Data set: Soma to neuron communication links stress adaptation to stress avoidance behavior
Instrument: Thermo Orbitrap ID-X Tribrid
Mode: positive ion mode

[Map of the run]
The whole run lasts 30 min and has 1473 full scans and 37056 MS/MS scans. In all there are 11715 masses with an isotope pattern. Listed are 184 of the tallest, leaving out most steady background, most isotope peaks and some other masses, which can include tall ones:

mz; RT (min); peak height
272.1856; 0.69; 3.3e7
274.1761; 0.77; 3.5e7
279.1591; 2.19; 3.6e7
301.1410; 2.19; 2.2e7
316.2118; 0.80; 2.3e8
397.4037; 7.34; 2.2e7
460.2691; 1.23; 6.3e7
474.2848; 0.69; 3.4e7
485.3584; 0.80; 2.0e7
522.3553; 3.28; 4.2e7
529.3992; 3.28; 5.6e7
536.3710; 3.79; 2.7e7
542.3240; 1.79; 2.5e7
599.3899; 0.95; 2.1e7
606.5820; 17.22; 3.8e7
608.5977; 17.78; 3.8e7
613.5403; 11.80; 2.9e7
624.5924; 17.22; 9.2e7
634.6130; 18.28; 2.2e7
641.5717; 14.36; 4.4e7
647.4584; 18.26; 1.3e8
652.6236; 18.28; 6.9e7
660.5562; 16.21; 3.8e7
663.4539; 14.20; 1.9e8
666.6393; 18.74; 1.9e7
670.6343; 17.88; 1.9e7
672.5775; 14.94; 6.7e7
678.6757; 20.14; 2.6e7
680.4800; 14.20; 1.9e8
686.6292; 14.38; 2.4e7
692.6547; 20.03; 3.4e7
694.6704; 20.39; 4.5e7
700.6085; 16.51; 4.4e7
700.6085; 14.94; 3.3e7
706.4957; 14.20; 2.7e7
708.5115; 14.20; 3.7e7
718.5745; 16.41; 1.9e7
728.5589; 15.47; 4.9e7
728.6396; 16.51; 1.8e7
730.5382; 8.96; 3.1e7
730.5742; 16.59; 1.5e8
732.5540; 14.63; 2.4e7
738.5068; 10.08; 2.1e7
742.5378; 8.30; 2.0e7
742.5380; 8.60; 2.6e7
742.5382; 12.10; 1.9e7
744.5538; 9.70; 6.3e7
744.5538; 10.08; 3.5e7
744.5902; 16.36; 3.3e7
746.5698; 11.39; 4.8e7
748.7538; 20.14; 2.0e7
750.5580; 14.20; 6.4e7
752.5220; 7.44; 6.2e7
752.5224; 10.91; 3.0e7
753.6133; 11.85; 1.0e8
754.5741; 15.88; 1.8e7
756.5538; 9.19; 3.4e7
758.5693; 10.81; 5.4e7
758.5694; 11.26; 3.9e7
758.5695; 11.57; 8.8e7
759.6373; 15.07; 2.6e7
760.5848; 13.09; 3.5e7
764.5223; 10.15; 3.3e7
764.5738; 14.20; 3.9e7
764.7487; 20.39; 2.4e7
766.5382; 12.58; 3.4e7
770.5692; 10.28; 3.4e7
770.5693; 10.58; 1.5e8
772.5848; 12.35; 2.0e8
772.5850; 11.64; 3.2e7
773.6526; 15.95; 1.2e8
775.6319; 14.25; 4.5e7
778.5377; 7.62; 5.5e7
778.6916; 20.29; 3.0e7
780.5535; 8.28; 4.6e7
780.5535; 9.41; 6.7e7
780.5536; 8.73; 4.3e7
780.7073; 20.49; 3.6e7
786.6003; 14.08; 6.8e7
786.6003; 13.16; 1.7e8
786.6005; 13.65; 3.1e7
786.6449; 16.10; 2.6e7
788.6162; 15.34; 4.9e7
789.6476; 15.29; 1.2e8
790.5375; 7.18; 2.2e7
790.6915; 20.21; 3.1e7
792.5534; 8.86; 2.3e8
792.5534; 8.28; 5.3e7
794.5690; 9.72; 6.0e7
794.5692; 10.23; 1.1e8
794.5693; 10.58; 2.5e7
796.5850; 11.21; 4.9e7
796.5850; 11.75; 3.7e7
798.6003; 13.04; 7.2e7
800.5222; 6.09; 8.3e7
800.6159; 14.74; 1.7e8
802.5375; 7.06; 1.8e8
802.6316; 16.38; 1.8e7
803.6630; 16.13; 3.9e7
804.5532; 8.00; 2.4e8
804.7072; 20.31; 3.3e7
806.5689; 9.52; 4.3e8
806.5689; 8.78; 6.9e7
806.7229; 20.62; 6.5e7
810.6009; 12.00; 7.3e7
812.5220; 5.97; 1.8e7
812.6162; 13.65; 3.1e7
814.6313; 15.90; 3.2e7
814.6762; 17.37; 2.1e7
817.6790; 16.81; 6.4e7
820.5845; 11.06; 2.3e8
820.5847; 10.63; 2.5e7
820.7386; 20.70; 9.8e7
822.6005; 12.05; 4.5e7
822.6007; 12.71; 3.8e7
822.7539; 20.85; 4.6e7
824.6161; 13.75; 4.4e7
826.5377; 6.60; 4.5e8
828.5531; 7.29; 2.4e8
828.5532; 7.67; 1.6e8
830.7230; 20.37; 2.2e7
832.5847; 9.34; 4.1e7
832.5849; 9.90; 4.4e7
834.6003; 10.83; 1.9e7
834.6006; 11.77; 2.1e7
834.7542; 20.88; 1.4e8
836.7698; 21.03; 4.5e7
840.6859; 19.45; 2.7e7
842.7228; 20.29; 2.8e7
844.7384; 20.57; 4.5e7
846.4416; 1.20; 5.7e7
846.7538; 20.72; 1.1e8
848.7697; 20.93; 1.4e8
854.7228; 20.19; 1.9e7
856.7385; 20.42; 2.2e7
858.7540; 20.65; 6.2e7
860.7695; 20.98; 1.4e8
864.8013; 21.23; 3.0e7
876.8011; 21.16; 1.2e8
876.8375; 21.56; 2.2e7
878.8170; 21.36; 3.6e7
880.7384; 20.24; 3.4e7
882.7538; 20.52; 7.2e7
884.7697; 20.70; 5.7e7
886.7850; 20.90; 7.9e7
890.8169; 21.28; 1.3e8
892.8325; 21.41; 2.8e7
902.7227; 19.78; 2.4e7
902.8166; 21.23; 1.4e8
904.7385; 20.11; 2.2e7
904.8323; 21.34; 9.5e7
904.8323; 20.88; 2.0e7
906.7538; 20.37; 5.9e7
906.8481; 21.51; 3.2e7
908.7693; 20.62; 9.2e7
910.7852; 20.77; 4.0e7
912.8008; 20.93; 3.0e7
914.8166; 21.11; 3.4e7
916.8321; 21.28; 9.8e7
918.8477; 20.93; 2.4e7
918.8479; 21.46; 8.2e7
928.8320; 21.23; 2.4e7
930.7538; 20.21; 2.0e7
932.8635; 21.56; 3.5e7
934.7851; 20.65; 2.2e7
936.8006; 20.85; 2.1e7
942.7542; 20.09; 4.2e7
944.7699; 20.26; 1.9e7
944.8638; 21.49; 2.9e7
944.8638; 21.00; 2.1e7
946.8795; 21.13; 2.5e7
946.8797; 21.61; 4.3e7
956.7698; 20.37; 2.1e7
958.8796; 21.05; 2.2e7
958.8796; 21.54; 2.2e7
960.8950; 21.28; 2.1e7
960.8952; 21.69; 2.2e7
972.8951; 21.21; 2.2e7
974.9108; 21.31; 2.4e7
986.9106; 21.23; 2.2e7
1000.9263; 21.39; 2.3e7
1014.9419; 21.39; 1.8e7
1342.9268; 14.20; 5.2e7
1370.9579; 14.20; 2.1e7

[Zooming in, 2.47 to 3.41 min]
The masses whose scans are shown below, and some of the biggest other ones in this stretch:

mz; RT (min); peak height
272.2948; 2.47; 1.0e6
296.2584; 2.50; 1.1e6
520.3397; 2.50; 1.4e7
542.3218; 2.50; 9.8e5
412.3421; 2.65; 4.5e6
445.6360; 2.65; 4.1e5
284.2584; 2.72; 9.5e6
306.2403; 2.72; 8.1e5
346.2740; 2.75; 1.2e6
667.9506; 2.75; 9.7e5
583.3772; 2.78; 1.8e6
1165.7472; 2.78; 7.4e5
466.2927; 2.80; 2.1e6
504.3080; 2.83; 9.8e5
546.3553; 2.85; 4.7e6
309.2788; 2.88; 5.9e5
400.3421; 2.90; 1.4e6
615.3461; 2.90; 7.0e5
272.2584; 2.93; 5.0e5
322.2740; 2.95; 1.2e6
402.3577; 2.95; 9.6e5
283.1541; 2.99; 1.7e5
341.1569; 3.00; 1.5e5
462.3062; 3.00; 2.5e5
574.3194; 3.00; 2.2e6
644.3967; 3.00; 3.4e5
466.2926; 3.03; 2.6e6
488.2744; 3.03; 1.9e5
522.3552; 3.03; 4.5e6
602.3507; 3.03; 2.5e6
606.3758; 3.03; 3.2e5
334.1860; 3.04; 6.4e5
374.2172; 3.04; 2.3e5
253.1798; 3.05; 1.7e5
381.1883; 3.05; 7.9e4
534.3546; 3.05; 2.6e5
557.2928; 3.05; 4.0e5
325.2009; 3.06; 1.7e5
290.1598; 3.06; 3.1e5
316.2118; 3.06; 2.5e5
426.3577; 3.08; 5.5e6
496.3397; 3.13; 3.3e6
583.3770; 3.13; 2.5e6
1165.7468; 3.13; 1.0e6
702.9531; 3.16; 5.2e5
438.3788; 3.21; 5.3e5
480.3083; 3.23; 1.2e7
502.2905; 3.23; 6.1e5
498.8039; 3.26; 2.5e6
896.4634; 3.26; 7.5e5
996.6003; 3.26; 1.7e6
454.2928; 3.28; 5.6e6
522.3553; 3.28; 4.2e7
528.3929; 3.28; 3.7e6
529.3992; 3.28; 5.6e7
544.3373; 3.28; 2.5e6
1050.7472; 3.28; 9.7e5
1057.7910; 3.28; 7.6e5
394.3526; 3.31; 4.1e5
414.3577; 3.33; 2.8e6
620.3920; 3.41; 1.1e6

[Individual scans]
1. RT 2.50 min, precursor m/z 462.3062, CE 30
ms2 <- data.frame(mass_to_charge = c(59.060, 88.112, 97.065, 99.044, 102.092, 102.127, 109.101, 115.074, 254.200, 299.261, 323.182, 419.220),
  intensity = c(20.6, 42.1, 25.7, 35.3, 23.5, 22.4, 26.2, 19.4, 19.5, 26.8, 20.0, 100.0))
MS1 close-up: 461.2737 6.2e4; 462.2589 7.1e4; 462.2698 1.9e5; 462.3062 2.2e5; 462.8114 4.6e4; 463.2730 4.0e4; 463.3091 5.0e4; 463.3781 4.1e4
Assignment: Small ions: 109.101 C8H13+, 102.092 C5H12NO+, 99.044 C5H7O2+, 97.065 C6H9O+, 88.112 C5H14N+, 59.060 C2H7N2+. The spectrum may be mixed.

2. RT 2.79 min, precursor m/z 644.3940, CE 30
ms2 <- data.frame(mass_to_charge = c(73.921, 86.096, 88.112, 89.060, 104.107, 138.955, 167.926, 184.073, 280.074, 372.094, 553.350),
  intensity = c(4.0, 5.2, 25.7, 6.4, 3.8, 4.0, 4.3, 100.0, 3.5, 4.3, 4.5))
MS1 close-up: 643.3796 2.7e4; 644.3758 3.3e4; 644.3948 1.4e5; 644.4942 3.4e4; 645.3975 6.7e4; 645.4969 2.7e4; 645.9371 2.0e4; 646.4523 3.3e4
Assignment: Candidate ion formulas, none certain: C40H54NO6+, score 0.68. The first would be C40H53NO6 as [M+H]+. If C40H54NO6+: peaks explained: 553.350 C34H49O6+, 88.112 C5H14N+, 86.096 C5H12N+.

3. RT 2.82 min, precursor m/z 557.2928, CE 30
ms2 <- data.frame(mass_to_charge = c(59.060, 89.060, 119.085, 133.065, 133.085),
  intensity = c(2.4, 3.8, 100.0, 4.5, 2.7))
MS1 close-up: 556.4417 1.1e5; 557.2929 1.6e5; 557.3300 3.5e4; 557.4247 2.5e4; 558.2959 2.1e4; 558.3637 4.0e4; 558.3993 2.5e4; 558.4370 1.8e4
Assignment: Small ions: 119.085 C9H11+.

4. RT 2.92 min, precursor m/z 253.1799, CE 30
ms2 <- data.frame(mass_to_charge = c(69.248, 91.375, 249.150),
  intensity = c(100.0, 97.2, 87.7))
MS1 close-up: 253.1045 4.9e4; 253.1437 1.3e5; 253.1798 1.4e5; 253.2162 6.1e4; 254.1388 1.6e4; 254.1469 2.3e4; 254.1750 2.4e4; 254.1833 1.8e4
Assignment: Composition C15H25O3+; not identified further. This scan alone may not settle the call. Much of the strong signal is not assigned to this ion. The spectrum may be mixed.

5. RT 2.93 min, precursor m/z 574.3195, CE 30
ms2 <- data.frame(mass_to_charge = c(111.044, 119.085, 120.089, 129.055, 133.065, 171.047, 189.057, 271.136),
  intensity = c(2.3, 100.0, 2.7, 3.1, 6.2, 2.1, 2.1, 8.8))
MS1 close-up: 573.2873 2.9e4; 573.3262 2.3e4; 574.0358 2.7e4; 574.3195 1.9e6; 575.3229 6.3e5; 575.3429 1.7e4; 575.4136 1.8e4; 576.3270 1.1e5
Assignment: Candidate ion formulas, none certain: C32H48NO6S+, score 0.81. If C32H48NO6S+: assigned product ions: 271.136 C14H23O3S+, 133.065 C9H9O+, 119.085 C9H11+.

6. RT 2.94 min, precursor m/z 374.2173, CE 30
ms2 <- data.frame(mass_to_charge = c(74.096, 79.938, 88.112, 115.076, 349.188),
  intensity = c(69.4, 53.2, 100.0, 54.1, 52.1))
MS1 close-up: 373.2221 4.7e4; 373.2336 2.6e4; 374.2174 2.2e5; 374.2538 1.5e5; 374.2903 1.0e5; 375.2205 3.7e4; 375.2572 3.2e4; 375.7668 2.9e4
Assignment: Ion formula probably C18H32NO7+. This scan alone may not settle the call. The spectrum may be mixed.
Assigned peaks: m/z 88.112 C5H14N+; m/z 74.096 C4H12N+

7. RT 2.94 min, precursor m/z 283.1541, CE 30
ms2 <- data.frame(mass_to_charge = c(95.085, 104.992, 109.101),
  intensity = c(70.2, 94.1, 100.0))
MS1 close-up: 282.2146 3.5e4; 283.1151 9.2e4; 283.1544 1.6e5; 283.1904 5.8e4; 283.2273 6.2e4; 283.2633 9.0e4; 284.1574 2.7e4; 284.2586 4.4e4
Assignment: Composition C15H23O5+; not identified further.
Assigned peaks: m/z 109.101 C8H13+; m/z 95.085 C7H11+

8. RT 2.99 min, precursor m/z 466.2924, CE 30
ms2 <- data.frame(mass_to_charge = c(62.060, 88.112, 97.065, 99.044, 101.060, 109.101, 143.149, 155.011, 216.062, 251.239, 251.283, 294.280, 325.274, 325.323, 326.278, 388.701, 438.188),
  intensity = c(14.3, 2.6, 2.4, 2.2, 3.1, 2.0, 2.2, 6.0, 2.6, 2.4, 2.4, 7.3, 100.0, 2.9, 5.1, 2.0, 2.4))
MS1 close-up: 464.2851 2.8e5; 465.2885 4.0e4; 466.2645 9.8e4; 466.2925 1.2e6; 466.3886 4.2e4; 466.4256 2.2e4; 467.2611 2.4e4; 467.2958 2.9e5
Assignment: LPE 17:1, C22H44NO7P, [M+H]+; lysophosphatidylethanolamine by its class-specific fragments.
Assigned peaks: m/z 325.274 C20H37O3+; m/z 155.011 C3H8O5P+; m/z 62.060 C2H8NO+

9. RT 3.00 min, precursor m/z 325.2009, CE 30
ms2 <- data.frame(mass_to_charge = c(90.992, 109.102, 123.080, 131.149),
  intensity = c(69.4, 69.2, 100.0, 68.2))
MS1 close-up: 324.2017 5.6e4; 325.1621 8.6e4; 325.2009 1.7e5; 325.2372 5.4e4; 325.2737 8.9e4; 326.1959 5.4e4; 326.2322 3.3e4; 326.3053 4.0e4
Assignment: Composition C18H29O5+; not identified further. This scan alone may not settle the call. The spectrum may be mixed.
Candidates for C18H28O5 [M+H]+, with the chance of each: C=C(C)OC1OC2OC3(C)CCC4C(C)CCC(C1C)C24OO3: 0.04; CC(=O)CC1OC2OC3(C)CCC4C(C)CCC(C1C)C24OO3: 0.03; C=CCCCC1COCC1OC(=O)CC(C(=O)O)C1CCCC1: 0.03; other: 0.90
Assigned peaks: m/z 123.080 C8H11O+; m/z 109.102 C8H13+

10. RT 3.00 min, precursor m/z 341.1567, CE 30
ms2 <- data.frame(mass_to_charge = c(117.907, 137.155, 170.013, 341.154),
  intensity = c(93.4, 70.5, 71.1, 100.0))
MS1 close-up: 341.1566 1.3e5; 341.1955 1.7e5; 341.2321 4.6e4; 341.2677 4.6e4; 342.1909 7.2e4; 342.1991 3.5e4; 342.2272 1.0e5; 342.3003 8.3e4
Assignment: Ion formula probably C15H26NaO7+. Another ion of the same compound would help confirm this. The spectrum may be mixed.

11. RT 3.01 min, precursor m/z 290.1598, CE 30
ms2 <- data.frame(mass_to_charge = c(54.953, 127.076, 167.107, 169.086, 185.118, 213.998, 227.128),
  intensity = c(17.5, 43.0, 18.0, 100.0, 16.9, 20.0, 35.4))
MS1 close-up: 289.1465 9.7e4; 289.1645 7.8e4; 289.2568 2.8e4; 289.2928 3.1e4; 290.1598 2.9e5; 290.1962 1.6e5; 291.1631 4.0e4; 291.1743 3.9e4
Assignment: C13H24NO6+; most likely C13H20O6 as [M+NH4]+. No structure assigned.
Assigned peaks: m/z 227.128 C12H19O4+ loss of CH5NO2; m/z 185.118 C10H17O3+; m/z 169.086 C9H13O3+; m/z 167.107 C10H15O2+; m/z 127.076 C7H11O2+

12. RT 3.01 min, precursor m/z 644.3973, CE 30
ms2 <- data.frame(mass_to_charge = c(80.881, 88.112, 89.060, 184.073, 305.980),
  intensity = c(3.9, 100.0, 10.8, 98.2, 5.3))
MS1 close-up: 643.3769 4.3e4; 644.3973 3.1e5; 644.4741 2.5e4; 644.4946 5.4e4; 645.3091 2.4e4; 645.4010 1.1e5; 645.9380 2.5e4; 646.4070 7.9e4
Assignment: Small ions: 89.060 C4H9O2+, 88.112 C5H14N+.

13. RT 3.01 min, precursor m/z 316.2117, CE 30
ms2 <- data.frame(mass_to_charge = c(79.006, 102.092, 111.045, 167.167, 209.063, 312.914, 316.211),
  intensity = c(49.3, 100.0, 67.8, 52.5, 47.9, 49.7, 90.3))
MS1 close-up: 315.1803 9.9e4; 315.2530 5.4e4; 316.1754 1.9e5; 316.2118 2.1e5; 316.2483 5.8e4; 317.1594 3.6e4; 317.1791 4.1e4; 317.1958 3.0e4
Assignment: Composition C16H30NO5+; not identified further. This scan alone may not settle the call. The spectrum may be mixed.
Assigned peaks: m/z 316.211 C16H30NO5+ precursor; m/z 111.045 C6H7O2+; m/z 102.092 C5H12NO+

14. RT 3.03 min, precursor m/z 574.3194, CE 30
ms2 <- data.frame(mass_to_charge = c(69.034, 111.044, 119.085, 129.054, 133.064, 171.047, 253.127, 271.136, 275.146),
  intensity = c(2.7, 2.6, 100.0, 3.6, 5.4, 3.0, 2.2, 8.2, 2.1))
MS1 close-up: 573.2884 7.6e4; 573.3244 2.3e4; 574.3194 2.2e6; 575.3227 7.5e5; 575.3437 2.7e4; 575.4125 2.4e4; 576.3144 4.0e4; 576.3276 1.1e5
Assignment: Candidate ion formulas, none certain: C32H48NO6S+, score 0.68. If C32H48NO6S+: assigned ions: 271.136 C14H23O3S+, 133.064 C9H9O+, 119.085 C9H11+.

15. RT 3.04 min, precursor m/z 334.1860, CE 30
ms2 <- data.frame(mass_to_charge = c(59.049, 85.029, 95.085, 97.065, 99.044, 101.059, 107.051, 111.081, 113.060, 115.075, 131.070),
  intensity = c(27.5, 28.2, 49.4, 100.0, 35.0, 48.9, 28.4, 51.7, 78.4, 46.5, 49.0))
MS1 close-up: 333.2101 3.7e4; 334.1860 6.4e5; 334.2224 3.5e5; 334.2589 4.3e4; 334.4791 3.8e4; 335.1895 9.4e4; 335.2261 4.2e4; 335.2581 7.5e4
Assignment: Composition C15H28NO7+; not identified further.
Assigned peaks: m/z 131.070 C6H11O3+; m/z 115.075 C6H11O2+; m/z 113.060 C6H9O2+; m/z 111.081 C7H11O+; m/z 101.059 C5H9O2+; m/z 99.044 C5H7O2+; m/z 97.065 C6H9O+; m/z 95.085 C7H11+; m/z 85.029 C4H5O2+; m/z 59.049 C3H7O+

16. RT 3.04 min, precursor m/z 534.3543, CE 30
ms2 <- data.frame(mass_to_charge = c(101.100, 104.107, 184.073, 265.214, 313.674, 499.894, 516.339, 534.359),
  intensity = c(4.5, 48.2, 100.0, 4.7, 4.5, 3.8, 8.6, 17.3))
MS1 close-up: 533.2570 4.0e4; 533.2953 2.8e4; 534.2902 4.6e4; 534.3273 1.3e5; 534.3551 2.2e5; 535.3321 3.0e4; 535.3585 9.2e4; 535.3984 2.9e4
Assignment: Fragments are those of a lysophosphatidylcholine. Mass fits LPC 19:2, C27H52NO7P, as [M+H]+.
Assigned peaks: m/z 534.359 C27H53NO7P+ precursor; m/z 184.073 C5H15NO4P+; m/z 104.107 C5H14NO+

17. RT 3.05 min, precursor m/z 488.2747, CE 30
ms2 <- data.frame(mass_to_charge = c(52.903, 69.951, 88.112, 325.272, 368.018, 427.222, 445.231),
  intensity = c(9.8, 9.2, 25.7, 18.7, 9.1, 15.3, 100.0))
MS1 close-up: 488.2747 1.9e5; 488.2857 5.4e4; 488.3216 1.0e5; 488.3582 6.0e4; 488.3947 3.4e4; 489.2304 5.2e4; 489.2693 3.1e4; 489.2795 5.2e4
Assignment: Appears at about the same time as scan 8, and the two masses fit one molecule, C22H44NO7P, as [M+H]+ there and [M+Na]+ here. So this ion is probably C22H44NNaO7P+.
Assigned peaks: m/z 445.231 C20H39NaO7P+ loss of C2H5N; m/z 427.222 C20H37NaO6P+ loss of C2H7NO; m/z 325.272 C20H37O3+; m/z 88.112 C5H14N+

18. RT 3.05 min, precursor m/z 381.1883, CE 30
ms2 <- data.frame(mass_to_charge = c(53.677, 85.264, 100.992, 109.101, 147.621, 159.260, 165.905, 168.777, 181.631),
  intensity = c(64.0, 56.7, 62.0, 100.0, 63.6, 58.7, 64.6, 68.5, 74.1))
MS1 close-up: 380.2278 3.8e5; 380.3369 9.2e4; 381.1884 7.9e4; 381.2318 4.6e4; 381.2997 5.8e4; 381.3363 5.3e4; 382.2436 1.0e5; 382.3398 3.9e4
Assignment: Ion formula probably C18H30NaO7+. Another ion of the same compound would help confirm this. Much of the strong signal is not assigned to this ion. The spectrum may be mixed.

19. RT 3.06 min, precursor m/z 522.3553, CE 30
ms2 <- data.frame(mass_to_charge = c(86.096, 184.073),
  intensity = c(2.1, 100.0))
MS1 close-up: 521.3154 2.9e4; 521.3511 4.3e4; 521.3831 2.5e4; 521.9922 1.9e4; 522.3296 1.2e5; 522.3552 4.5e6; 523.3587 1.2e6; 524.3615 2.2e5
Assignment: Composition C26H53NO7P+; not identified further.
Assigned peaks: m/z 184.073 C5H15NO4P+

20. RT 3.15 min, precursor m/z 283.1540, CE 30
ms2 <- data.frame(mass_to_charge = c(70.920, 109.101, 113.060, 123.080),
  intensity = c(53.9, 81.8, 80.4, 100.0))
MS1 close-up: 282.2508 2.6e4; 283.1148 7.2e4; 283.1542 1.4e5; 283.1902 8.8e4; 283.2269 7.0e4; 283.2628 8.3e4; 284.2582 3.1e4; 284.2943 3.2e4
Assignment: Composition C15H23O5+; not identified further.
Assigned peaks: m/z 123.080 C8H11O+; m/z 113.060 C6H9O2+; m/z 109.101 C8H13+

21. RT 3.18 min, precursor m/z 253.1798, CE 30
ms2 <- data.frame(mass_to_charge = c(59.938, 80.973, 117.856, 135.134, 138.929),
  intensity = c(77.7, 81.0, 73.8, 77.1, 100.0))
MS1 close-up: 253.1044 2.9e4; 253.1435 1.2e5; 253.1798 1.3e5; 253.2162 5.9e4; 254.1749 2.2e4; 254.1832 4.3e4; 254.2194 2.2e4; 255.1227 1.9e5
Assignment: Composition C15H25O3+; not identified further. This scan alone may not settle the call. Much of the strong signal is not assigned to this ion. The spectrum may be mixed.

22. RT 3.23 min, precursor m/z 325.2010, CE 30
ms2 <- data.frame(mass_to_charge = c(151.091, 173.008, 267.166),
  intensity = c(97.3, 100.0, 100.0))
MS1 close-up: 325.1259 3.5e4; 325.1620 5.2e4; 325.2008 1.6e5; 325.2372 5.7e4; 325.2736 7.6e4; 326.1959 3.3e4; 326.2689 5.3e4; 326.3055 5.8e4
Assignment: Composition C18H29O5+; not identified further. This scan alone may not settle the call. Much of the strong signal is not assigned to this ion. The spectrum may be mixed.

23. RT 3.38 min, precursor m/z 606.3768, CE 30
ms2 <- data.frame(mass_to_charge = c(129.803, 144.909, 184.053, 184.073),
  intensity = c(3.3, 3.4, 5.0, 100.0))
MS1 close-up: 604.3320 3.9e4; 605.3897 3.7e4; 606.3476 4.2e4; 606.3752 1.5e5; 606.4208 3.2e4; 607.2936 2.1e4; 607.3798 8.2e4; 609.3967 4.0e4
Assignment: Ion formula probably C30H57NO9P+.
Assigned peaks: m/z 184.073 C5H15NO4P+

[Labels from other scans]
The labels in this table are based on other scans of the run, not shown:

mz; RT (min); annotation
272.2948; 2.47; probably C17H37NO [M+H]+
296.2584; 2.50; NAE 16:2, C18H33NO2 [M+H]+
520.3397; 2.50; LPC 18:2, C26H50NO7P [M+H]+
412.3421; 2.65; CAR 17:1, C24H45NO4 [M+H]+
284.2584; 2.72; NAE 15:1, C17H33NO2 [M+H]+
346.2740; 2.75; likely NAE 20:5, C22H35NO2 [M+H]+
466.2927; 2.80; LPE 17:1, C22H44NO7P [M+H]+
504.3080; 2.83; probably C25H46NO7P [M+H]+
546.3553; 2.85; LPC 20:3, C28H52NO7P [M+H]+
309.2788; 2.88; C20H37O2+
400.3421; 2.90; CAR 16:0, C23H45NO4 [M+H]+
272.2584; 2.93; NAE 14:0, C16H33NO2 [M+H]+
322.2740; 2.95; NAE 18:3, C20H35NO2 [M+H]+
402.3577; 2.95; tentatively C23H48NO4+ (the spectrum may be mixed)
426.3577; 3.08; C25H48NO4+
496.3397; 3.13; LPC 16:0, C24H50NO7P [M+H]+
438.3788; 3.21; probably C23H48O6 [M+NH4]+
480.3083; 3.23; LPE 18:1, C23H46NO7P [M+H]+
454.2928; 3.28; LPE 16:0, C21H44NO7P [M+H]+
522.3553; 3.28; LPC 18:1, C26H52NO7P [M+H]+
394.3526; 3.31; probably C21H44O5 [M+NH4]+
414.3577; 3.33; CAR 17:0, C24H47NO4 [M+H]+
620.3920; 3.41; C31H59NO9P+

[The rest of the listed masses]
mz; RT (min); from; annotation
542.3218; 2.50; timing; probably [M+Na]+ of the molecule that gives 520.3397 (LPC 18:2)
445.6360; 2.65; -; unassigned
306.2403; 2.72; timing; probably [M+Na]+ of the molecule that gives 284.2584 (NAE 15:1)
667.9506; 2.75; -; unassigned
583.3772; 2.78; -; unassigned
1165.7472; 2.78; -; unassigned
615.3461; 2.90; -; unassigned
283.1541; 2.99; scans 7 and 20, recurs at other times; C15H23O5+ (perhaps background, or a peak's tail)
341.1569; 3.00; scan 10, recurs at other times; tentatively C15H26NaO7+ (the spectrum may be mixed) (perhaps background, or a peak's tail)
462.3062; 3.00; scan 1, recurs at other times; unassigned (perhaps background, or a peak's tail)
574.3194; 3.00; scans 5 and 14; unassigned
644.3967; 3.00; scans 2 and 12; unassigned
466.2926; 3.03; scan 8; LPE 17:1, C22H44NO7P [M+H]+
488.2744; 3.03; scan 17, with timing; probably [M+Na]+ of the molecule that gives 466.2926 (LPE 17:1)
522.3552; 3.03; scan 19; C26H53NO7P+
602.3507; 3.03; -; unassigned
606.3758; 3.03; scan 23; tentatively C30H57NO9P+
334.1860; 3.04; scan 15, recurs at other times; C15H28NO7+ (perhaps background, or a peak's tail)
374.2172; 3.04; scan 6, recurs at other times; tentatively C18H32NO7+ (the spectrum may be mixed) (perhaps background, or a peak's tail)
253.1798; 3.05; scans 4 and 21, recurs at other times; probably C15H25O3+ (the spectrum may be mixed) (perhaps background, or a peak's tail)
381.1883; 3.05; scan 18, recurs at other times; tentatively C18H30NaO7+ (the spectrum may be mixed) (perhaps background, or a peak's tail)
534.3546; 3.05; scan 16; LPC 19:2, C27H52NO7P [M+H]+
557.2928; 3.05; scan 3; unassigned
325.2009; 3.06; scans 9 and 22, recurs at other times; probably C18H29O5+ (the spectrum may be mixed) (perhaps background, or a peak's tail)
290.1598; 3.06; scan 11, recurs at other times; probably C13H20O6 [M+NH4]+ (perhaps background, or a peak's tail)
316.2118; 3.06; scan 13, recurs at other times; probably C16H30NO5+ (the spectrum may be mixed) (perhaps background, or a peak's tail)
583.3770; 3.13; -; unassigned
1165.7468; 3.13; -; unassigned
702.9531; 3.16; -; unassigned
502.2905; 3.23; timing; probably [M+Na]+ of the molecule that gives 480.3083 (LPE 18:1)
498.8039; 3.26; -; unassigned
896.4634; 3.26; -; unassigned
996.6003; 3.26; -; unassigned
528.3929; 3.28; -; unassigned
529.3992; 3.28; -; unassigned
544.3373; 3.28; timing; probably [M+Na]+ of the molecule that gives 522.3553 (LPC 18:1)
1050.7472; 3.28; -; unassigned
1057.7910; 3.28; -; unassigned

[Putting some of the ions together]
- At 2.50 min, 2 masses probably come from one molecule, LPC 18:2 (C26H50NO7P): 520.3397 [M+H]+ and 542.3218 [M+Na]+.
- At 2.72 min, 2 masses probably come from one molecule, NAE 15:1 (C17H33NO2): 284.2584 [M+H]+ and 306.2403 [M+Na]+.
- At 3.03 min, 2 masses probably come from one molecule, LPE 17:1 (C22H44NO7P): 466.2926 [M+H]+ and 488.2744 [M+Na]+.
- At 3.23 min, 2 masses probably come from one molecule, LPE 18:1 (C23H46NO7P): 480.3083 [M+H]+ and 502.2905 [M+Na]+.
- At 3.28 min, 2 masses probably come from one molecule, LPC 18:1 (C26H52NO7P): 522.3553 [M+H]+ and 544.3373 [M+Na]+.